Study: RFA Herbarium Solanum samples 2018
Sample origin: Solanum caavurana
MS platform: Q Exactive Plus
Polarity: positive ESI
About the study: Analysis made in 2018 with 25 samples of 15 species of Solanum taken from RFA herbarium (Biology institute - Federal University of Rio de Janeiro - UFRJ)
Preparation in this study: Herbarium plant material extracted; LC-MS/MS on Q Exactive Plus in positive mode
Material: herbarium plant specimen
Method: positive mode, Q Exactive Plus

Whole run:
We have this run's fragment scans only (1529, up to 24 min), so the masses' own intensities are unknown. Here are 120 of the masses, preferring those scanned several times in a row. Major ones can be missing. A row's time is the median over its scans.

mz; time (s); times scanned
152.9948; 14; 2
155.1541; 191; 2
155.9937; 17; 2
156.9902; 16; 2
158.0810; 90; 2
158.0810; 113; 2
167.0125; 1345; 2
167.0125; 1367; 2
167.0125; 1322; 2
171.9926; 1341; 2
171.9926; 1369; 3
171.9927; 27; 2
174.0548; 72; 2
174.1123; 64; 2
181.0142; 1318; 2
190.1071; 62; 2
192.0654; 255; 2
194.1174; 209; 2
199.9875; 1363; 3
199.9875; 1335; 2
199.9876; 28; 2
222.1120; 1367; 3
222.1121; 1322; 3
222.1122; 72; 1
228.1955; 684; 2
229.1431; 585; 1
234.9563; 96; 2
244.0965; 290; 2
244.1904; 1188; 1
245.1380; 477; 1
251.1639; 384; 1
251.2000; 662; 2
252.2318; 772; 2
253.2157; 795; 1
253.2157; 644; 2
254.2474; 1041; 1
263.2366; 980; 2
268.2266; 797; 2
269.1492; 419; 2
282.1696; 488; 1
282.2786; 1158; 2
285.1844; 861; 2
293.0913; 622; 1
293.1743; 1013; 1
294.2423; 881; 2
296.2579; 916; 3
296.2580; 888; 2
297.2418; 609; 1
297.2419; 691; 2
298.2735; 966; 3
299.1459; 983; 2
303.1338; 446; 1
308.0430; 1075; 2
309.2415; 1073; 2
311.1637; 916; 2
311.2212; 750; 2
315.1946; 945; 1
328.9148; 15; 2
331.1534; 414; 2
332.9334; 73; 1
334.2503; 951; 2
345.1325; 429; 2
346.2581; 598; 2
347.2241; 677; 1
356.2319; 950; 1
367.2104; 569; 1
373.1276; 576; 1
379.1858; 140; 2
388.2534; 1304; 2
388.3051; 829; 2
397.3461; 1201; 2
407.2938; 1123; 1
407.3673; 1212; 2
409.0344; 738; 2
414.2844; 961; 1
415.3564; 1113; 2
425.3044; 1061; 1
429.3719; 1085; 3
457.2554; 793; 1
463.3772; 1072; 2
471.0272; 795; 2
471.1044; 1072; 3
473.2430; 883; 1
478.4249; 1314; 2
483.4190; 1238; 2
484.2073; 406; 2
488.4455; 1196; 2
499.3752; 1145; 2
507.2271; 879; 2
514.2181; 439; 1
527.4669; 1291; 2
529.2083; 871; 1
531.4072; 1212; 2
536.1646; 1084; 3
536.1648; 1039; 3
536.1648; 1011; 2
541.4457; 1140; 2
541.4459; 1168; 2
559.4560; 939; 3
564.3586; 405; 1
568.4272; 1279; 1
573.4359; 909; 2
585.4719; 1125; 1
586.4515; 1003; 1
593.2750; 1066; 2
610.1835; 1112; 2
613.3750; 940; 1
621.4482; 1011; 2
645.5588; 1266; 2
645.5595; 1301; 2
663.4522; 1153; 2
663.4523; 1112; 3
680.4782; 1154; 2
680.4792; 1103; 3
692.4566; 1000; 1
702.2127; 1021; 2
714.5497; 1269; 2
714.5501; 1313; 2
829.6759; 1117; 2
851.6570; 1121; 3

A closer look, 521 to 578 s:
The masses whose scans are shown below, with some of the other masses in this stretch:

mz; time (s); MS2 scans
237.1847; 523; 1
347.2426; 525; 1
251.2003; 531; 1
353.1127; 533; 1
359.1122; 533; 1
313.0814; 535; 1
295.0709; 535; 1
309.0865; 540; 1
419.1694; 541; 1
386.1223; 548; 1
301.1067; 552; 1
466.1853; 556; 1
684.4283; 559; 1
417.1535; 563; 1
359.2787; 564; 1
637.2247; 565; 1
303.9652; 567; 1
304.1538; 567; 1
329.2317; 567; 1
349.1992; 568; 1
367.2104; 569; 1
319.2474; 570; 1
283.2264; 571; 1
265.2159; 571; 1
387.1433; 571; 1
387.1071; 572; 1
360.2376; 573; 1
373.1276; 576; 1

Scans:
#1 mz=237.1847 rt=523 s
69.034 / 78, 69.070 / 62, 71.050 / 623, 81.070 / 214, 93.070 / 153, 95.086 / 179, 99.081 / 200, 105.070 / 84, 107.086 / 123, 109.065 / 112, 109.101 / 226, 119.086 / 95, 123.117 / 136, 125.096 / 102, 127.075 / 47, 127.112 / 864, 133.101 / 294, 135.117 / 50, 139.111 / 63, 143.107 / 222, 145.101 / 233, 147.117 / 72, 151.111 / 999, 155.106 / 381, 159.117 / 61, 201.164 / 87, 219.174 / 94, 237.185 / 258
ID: The ion is C15H25O2+.
Peak formulas, by exact mass:
  m/z 237.185 precursor
  m/z 219.174 C15H23O+ (H2O lost)
  m/z 201.164 C15H21+ (2 H2O lost)
  m/z 159.117 C12H15+
  m/z 155.106 C9H15O2+ (C6H10 lost)
  m/z 151.111 C10H15O+ (C5H10O lost)
  m/z 147.117 C11H15+ (C4H10O2 lost)
  m/z 143.107 C8H15O2+ (C7H10 lost)
  m/z 139.111 C9H15O+ (C6H10O lost)
  m/z 135.117 C10H15+
  m/z 133.101 C10H13+
  m/z 127.112 C8H15O+
  m/z 127.075 C7H11O2+
  m/z 125.096 C8H13O+
  m/z 123.117 C9H15+
  m/z 119.086 C9H11+
  m/z 109.101 C8H13+
  m/z 109.065 C7H9O+
  m/z 107.086 C8H11+
  m/z 105.070 C8H9+
  m/z 99.081 C6H11O+
  m/z 95.086 C7H11+
  m/z 93.070 C7H9+
  m/z 81.070 C6H9+
  m/z 71.050 C4H7O+
  m/z 69.070 C5H9+
  m/z 69.034 C4H5O+

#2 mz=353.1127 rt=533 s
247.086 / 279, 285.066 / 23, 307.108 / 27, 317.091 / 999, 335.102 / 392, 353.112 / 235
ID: Likely formula C19H16N2O5 ([M+H]+, ion C19H17N2O5+).
Peak formulas, by exact mass:
  m/z 353.112 precursor
  m/z 335.102 C19H15N2O4+ (H2O lost)
  m/z 317.091 C19H13N2O3+ (2 H2O lost)
  m/z 247.086 C16H11N2O+

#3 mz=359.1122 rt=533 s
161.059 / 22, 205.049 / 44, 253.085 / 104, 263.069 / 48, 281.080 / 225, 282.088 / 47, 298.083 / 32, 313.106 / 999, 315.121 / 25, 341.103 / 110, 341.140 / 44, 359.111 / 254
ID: Likely formula C19H18O7 ([M+H]+, ion C19H19O7+).
Peak formulas, by exact mass:
  m/z 359.111 precursor
  m/z 341.103 C19H17O6+ (H2O lost)
  m/z 313.106 C18H17O5+ (CH2O2 lost)
  m/z 281.080 C17H13O4+ (C2H6O3 lost)
  m/z 263.069 C17H11O3+
  m/z 253.085 C16H13O3+
  m/z 205.049 C11H9O4+
Candidates for C19H18O7 [M+H]+, with the chance of each:
  0.13 COc1cc(C=C2CC(c3ccc(O)c(O)c3)OC2=O)cc(OC)c1O
  0.03 COc1cc(-c2oc3cc(OC)c(OC)cc3c2CC(=O)O)ccc1O (in silico)
  0.84 none of these

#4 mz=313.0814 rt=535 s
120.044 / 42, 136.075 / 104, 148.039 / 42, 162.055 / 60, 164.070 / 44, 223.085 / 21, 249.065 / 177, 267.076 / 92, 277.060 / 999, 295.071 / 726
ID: Ion formula probably C16H13N2O5+.
Peak formulas, by exact mass:
  m/z 295.071 C16H11N2O4+ (H2O lost)
  m/z 277.060 C16H9N2O3+ (2 H2O lost)
  m/z 267.076 C15H11N2O3+ (CH2O2 lost)
  m/z 249.065 C15H9N2O2+ (CH2O2 + H2O lost)
  m/z 162.055 C9H8NO2+
  m/z 148.039 C8H6NO2+
  m/z 120.044 C7H6NO+

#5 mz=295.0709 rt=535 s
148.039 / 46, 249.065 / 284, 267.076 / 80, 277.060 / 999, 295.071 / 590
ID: The ion is C16H11N2O4+.
Peak formulas, by exact mass:
  m/z 295.071 precursor
  m/z 277.060 C16H9N2O3+ (H2O lost)
  m/z 267.076 C15H11N2O3+ (CO lost)
  m/z 249.065 C15H9N2O2+ (CH2O2 lost)
  m/z 148.039 C8H6NO2+

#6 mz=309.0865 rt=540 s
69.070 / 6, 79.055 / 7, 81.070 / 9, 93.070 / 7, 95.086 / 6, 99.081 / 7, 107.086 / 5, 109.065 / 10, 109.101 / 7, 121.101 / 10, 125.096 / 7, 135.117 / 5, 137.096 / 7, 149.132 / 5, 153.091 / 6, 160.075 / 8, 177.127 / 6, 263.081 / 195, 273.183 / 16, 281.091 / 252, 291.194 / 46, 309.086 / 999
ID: [M+H]+ of C17H12N2O4, probably Flazin, O=C(O)c1cc2c([nH]c3ccccc32)c(-c2ccc(CO)o2)n1.
Peak formulas, by exact mass:
  m/z 309.086 precursor
  m/z 281.091 C16H13N2O3+ (CO lost)
  m/z 263.081 C16H11N2O2+ (CH2O2 lost)
Candidates for C17H12N2O4 [M+H]+, with the chance of each:
  0.72 Flazin, O=C(O)c1cc2c([nH]c3ccccc32)c(-c2ccc(CO)o2)n1
  0.28 none of these

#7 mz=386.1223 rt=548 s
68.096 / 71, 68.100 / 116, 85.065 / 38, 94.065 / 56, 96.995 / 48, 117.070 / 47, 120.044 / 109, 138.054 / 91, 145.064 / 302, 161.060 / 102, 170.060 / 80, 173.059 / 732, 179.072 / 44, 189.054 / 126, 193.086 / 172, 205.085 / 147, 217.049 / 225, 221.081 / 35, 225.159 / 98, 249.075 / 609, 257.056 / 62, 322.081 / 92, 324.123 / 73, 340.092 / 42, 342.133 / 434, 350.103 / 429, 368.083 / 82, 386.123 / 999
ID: Losses from the precursor: CO2 to 342.133. Ranked ion formulas (unconfirmed): C20H20NO7+ 0.61. The first would be C20H19NO7 as [M+H]+. Assuming C20H20NO7+: peaks explained: 342.133 C19H20NO5+, 324.123 C19H18NO4+, 249.075 C13H13O5+, 221.081 C12H13O4+, 217.049 C12H9O4+, 205.085 C12H13O3+, 193.086 C11H13O3+, 189.054 C11H9O3+, 173.059 C11H9O2+, 170.060 C11H8NO+, 161.060 C10H9O2+, 145.064 C10H9O+, 138.054 C7H8NO2+, 120.044 C7H6NO+, 117.070 C9H9+, 94.065 C6H8N+, 85.065 C5H9O+.

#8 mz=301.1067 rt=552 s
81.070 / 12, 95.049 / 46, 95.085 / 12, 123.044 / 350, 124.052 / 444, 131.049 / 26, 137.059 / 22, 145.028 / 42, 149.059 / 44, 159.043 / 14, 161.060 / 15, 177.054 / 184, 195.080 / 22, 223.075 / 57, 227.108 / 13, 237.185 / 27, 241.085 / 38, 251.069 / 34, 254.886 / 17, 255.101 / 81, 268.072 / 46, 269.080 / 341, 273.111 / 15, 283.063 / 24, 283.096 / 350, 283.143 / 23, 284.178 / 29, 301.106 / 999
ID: The ion is C17H17O5+.
Peak formulas, by exact mass:
  m/z 301.106 precursor
  m/z 283.096 C17H15O4+ (H2O lost)
  m/z 269.080 C16H13O4+ (CH4O lost)
  m/z 268.072 C16H12O4+•
  m/z 255.101 C16H15O3+ (CH2O2 lost)
  m/z 251.069 C16H11O3+
  m/z 241.085 C15H13O3+ (C2H4O2 lost)
  m/z 223.075 C15H11O2+ (C2H6O3 lost)
  m/z 195.080 C14H11O+
  m/z 177.054 C10H9O3+
  m/z 149.059 C9H9O2+
  m/z 145.028 C9H5O2+
  m/z 137.059 C8H9O2+
  m/z 131.049 C9H7O+
  m/z 124.052 C7H8O2+•
  m/z 123.044 C7H7O2+
  m/z 95.049 C6H7O+

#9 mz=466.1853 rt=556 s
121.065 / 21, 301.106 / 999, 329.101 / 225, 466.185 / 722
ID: Ion formula probably C26H28NO7+.
Peak formulas, by exact mass:
  m/z 466.185 precursor
  m/z 329.101 C18H17O6+
  m/z 301.106 C17H17O5+

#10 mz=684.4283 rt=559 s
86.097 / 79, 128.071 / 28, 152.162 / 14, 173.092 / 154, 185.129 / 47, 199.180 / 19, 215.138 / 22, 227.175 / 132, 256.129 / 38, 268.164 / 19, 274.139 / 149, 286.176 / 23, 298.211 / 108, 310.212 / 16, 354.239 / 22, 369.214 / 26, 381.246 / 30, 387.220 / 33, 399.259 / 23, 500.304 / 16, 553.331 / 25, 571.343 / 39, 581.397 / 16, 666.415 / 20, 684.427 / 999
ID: By mass alone: 173.092 C7H13N2O3+, 86.097 C5H12N+.

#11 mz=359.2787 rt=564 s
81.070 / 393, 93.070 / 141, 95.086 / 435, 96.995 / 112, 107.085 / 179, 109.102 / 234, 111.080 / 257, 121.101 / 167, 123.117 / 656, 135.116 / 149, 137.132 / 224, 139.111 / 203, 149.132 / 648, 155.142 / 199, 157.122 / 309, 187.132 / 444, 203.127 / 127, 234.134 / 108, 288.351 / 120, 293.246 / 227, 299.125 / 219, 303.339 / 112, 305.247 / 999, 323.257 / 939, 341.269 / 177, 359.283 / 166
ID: Ion C20H39O5+; neutral C20H38O5, RDBE 2; structure open.
Peak formulas, by exact mass:
  m/z 359.283 precursor
  m/z 341.269 C20H37O4+ (H2O lost)
  m/z 323.257 C20H35O3+ (2 H2O lost)
  m/z 305.247 C20H33O2+ (3 H2O lost)
  m/z 293.246 C19H33O2+
  m/z 203.127 C10H19O4+
  m/z 187.132 C10H19O3+
  m/z 157.122 C9H17O2+
  m/z 155.142 C10H19O+
  m/z 149.132 C11H17+
  m/z 139.111 C9H15O+
  m/z 137.132 C10H17+
  m/z 135.116 C10H15+
  m/z 123.117 C9H15+
  m/z 121.101 C9H13+
  m/z 111.080 C7H11O+
  m/z 109.102 C8H13+
  m/z 107.085 C8H11+
  m/z 95.086 C7H11+
  m/z 93.070 C7H9+
  m/z 81.070 C6H9+

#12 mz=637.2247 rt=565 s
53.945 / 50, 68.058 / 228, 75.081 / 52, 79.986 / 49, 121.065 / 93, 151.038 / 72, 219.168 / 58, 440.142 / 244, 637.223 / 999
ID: By mass alone: 151.038 C8H7O3+, 121.065 C8H9O+.

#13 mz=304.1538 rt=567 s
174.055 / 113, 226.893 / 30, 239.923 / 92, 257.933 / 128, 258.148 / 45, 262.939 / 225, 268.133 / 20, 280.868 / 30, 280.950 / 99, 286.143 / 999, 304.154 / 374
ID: Likely formula C17H21NO4 ([M+H]+, ion C17H22NO4+).
Peak formulas, by exact mass:
  m/z 304.154 precursor
  m/z 286.143 C17H20NO3+ (H2O lost)
  m/z 258.148 C16H20NO2+ (CH2O2 lost)
  m/z 174.055 C10H8NO2+
Candidates for C17H21NO4 [M+H]+, with the chance of each:
  0.38 Hydromorphinol, CN1CCC23c4c5ccc(O)c4OC2C(O)CCC3(O)C1C5
  0.05 nor-6-Oxycodol, COc1ccc2c3c1OC1C(O)CCC4(O)C(C2)NCCC314
  0.57 none of these

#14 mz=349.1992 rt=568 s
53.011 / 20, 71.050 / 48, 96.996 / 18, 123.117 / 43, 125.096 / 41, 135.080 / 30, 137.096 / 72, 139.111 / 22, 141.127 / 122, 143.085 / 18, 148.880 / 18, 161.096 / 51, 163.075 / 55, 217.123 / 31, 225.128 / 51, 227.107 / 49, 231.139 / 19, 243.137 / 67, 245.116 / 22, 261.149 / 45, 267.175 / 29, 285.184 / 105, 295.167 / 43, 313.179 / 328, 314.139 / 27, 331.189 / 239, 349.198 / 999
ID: Losses from the precursor: H2O to 331.189, 2 H2O to 313.179, 3 H2O to 295.167, CH2O2 + H2O to 285.184. By mass alone: 143.085 C11H11+, 141.127 C9H17O+, 137.096 C9H13O+, 135.080 C9H11O+, 125.096 C8H13O+, 123.117 C9H15+. Ranked ion formulas (unconfirmed): C15H30ClN4O3+ 0.10.

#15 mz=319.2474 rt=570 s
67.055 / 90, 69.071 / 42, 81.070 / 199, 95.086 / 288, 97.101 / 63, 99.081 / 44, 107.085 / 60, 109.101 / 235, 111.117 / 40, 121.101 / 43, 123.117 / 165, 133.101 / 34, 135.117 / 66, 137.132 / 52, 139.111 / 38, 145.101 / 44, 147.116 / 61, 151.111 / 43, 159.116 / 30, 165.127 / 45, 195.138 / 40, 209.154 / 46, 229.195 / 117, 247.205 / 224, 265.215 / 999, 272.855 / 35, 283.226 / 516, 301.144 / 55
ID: Likely formula C17H34O5 ([M+H]+, ion C17H35O5+). Likely class: Fatty Acyls.
Peak formulas, by exact mass:
  m/z 283.226 C17H31O3+ (2 H2O lost)
  m/z 265.215 C17H29O2+ (3 H2O lost)
  m/z 247.205 C17H27O+
  m/z 229.195 C17H25+
  m/z 165.127 C11H17O+
  m/z 151.111 C10H15O+
  m/z 147.116 C11H15+
  m/z 145.101 C11H13+
  m/z 137.132 C10H17+
  m/z 135.117 C10H15+
  m/z 123.117 C9H15+
  m/z 121.101 C9H13+
  m/z 109.101 C8H13+
  m/z 107.085 C8H11+
  m/z 99.081 C6H11O+
  m/z 97.101 C7H13+
  m/z 95.086 C7H11+
  m/z 81.070 C6H9+
  m/z 69.071 C5H9+
  m/z 67.055 C5H7+

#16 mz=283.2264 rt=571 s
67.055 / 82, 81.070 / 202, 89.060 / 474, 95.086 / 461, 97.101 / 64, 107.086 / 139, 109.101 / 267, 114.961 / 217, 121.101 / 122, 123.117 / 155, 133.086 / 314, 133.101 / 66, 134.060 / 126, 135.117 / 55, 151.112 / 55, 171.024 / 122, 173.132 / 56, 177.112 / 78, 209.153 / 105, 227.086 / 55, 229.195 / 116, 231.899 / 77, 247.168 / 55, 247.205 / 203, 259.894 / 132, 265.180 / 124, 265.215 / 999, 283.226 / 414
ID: Comes out with scan 15, and together they fit one molecule, C17H34O5, as [M+H]+ there and [M+H-2H2O]+ here. So this ion is probably C17H31O3+.
Peak formulas, by exact mass:
  m/z 283.226 precursor
  m/z 265.215 C17H29O2+ (H2O lost)
  m/z 247.205 C17H27O+ (2 H2O lost)
  m/z 229.195 C17H25+ (3 H2O lost)
  m/z 209.153 C13H21O2+ (C4H10O lost)
  m/z 151.112 C10H15O+
  m/z 135.117 C10H15+
  m/z 133.101 C10H13+
  m/z 123.117 C9H15+
  m/z 121.101 C9H13+
  m/z 109.101 C8H13+
  m/z 107.086 C8H11+
  m/z 97.101 C7H13+
  m/z 95.086 C7H11+
  m/z 81.070 C6H9+
  m/z 67.055 C5H7+

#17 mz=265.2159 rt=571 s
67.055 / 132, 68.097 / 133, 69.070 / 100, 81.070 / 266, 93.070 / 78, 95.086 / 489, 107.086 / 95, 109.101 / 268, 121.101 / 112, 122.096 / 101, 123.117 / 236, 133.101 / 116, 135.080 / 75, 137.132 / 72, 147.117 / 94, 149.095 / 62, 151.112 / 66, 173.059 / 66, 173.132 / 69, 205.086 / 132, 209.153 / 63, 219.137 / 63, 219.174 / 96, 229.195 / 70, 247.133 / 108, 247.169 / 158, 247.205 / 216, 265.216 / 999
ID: The ion is C17H29O2+.
Peak formulas, by exact mass:
  m/z 265.216 precursor
  m/z 247.205 C17H27O+ (H2O lost)
  m/z 229.195 C17H25+ (2 H2O lost)
  m/z 219.174 C15H23O+ (C2H6O lost)
  m/z 209.153 C13H21O2+ (C4H8 lost)
  m/z 151.112 C10H15O+
  m/z 149.095 C10H13O+
  m/z 147.117 C11H15+
  m/z 137.132 C10H17+
  m/z 135.080 C9H11O+
  m/z 133.101 C10H13+
  m/z 123.117 C9H15+
  m/z 121.101 C9H13+
  m/z 109.101 C8H13+
  m/z 107.086 C8H11+
  m/z 95.086 C7H11+
  m/z 93.070 C7H9+
  m/z 81.070 C6H9+
  m/z 69.070 C5H9+
  m/z 67.055 C5H7+

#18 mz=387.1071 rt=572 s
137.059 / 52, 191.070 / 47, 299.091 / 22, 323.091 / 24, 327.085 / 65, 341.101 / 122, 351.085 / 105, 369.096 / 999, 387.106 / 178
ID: Likely formula C20H18O8 ([M+H]+, ion C20H19O8+).
Peak formulas, by exact mass:
  m/z 387.106 precursor
  m/z 369.096 C20H17O7+ (H2O lost)
  m/z 351.085 C20H15O6+ (2 H2O lost)
  m/z 341.101 C19H17O6+ (CH2O2 lost)
  m/z 327.085 C18H15O6+ (C2H4O2 lost)
  m/z 191.070 C11H11O3+
  m/z 137.059 C8H9O2+

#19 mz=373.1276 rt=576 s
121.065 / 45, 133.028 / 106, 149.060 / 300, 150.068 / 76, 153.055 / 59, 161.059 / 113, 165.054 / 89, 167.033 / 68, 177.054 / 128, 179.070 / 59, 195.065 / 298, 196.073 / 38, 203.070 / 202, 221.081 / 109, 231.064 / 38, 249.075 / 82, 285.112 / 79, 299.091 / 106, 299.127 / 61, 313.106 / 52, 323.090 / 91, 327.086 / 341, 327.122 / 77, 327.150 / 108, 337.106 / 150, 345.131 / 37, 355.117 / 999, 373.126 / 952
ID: Likely formula C20H20O7 ([M+H]+, ion C20H21O7+).
Peak formulas, by exact mass:
  m/z 373.126 precursor
  m/z 355.117 C20H19O6+ (H2O lost)
  m/z 337.106 C20H17O5+ (2 H2O lost)
  m/z 327.122 C19H19O5+ (CH2O2 lost)
  m/z 327.086 C18H15O6+ (C2H6O lost)
  m/z 323.090 C19H15O5+
  m/z 313.106 C18H17O5+ (C2H4O2 lost)
  m/z 299.127 C18H19O4+ (C2H2O3 lost)
  m/z 299.091 C17H15O5+ (C3H6O2 lost)
  m/z 285.112 C17H17O4+ (C3H4O3 lost)
  m/z 249.075 C13H13O5+
  m/z 221.081 C12H13O4+
  m/z 203.070 C12H11O3+
  m/z 195.065 C10H11O4+
  m/z 179.070 C10H11O3+
  m/z 177.054 C10H9O3+
  m/z 167.033 C8H7O4+
  m/z 165.054 C9H9O3+
  m/z 161.059 C10H9O2+
  m/z 153.055 C8H9O3+
  m/z 149.060 C9H9O2+
  m/z 133.028 C8H5O2+
  m/z 121.065 C8H9O+

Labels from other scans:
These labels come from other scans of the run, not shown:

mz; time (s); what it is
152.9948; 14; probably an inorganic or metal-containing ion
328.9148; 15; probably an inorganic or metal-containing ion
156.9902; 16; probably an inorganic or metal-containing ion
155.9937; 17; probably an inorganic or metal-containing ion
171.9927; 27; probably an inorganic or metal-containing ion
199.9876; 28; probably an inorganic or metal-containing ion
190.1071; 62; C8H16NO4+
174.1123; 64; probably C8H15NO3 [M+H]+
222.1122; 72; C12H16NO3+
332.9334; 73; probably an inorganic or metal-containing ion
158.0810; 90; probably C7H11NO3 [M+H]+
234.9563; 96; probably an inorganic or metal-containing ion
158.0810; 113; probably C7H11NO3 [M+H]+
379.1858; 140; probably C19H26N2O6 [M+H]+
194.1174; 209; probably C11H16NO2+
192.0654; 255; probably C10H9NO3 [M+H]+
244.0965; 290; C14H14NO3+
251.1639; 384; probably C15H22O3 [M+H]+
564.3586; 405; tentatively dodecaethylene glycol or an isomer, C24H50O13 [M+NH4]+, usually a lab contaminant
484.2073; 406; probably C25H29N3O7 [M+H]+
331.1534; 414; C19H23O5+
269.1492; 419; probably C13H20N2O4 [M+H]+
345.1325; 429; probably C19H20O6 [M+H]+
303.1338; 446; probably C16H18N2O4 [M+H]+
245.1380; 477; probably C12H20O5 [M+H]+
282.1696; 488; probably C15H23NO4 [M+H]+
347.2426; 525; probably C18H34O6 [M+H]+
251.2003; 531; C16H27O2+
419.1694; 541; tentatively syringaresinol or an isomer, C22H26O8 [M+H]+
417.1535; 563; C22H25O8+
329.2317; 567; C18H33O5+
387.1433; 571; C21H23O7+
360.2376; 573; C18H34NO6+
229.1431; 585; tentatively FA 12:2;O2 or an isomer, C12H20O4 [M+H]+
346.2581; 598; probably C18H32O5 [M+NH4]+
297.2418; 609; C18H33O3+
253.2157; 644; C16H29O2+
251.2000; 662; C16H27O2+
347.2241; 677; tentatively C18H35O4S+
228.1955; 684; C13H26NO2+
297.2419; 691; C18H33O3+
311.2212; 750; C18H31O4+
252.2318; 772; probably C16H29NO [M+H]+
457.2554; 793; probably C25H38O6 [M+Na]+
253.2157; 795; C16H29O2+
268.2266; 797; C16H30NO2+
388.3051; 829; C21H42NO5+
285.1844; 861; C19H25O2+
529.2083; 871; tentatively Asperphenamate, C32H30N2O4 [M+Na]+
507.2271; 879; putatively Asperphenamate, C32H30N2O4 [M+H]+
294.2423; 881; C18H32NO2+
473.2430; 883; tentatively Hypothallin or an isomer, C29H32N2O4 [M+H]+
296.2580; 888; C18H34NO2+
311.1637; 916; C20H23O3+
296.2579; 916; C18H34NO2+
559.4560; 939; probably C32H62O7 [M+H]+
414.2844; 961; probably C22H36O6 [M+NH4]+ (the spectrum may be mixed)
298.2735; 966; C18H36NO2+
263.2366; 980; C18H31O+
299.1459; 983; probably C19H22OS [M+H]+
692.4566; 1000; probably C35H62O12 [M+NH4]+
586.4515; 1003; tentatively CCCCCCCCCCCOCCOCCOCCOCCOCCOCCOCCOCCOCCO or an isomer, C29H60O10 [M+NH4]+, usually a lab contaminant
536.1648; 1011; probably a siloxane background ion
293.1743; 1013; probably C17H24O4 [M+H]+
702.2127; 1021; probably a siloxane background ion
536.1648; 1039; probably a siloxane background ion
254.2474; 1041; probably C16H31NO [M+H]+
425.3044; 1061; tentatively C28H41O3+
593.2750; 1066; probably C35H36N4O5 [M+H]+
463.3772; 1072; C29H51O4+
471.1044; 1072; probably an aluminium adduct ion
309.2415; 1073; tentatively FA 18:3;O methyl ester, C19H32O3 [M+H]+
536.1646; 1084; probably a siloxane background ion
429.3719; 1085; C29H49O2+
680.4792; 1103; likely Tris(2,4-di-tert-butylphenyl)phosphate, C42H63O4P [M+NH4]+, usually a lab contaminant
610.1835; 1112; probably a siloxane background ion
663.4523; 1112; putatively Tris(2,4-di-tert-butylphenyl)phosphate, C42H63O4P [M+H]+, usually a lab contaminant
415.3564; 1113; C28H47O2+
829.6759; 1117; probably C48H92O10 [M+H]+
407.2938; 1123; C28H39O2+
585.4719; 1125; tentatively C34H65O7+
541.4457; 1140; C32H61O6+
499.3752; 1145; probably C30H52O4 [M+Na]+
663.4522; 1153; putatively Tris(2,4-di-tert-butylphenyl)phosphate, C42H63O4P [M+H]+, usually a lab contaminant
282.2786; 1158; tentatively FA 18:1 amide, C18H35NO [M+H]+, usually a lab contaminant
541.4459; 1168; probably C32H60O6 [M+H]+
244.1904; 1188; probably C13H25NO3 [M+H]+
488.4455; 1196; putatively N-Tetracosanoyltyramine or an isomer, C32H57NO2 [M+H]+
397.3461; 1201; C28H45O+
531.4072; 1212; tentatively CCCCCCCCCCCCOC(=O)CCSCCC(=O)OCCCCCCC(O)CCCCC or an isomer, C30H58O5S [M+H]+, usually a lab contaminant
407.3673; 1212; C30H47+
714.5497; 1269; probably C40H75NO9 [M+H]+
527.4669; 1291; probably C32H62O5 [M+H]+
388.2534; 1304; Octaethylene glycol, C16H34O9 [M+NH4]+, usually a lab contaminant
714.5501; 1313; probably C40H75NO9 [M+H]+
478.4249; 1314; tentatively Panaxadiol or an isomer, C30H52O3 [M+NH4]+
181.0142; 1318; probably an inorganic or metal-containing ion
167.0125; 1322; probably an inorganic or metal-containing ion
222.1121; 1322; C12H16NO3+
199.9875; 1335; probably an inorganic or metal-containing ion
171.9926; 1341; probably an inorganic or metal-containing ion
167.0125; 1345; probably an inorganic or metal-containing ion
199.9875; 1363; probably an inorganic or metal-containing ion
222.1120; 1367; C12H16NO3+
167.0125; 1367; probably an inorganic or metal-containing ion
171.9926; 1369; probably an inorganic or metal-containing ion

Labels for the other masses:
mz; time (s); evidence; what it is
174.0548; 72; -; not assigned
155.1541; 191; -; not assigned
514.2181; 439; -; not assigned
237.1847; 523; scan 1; C15H25O2+
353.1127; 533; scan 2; probably C19H16N2O5 [M+H]+
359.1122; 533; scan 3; probably C19H18O7 [M+H]+
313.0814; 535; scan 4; tentatively C16H13N2O5+
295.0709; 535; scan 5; C16H11N2O4+
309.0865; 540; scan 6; likely Flazin, C17H12N2O4 [M+H]+
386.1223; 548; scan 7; not assigned
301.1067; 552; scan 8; C17H17O5+
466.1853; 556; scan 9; tentatively C26H28NO7+
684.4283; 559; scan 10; not assigned
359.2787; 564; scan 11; C20H39O5+
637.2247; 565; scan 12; not assigned
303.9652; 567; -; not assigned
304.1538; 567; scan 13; probably C17H21NO4 [M+H]+
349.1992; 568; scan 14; not assigned
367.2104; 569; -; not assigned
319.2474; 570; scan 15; probably C17H34O5 [M+H]+
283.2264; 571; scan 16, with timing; probably [M+H-2H2O]+ of the molecule that gives 319.2474 (C17H34O5)
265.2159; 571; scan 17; C17H29O2+
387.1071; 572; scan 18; probably C20H18O8 [M+H]+
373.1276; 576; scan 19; probably C20H20O7 [M+H]+
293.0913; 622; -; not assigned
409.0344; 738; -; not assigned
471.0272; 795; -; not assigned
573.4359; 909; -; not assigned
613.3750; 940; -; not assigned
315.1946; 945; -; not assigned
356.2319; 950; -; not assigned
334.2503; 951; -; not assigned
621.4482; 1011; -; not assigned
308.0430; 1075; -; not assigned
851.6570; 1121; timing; probably [M+Na]+ of the molecule that gives 829.6759 (C48H92O10)
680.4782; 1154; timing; probably [M+NH4]+ of the molecule that gives 663.4522 (putatively Tris(2,4-di-tert-butylphenyl)phosphate), usually a lab contaminant
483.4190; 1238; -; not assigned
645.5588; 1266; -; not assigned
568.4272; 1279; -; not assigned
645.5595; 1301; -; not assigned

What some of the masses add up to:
- At 570 s, 2 masses probably come from one molecule, C17H34O5: 319.2474 [M+H]+ and 283.2264 [M+H-2H2O]+.
- At 1117 s, 2 masses probably come from one molecule, C48H92O10: 829.6759 [M+H]+ and 851.6570 [M+Na]+.
- At 1153 s, 2 masses probably come from one molecule, putatively Tris(2,4-di-tert-butylphenyl)phosphate (C42H63O4P), usually a lab contaminant: 663.4522 [M+H]+ and 680.4782 [M+NH4]+.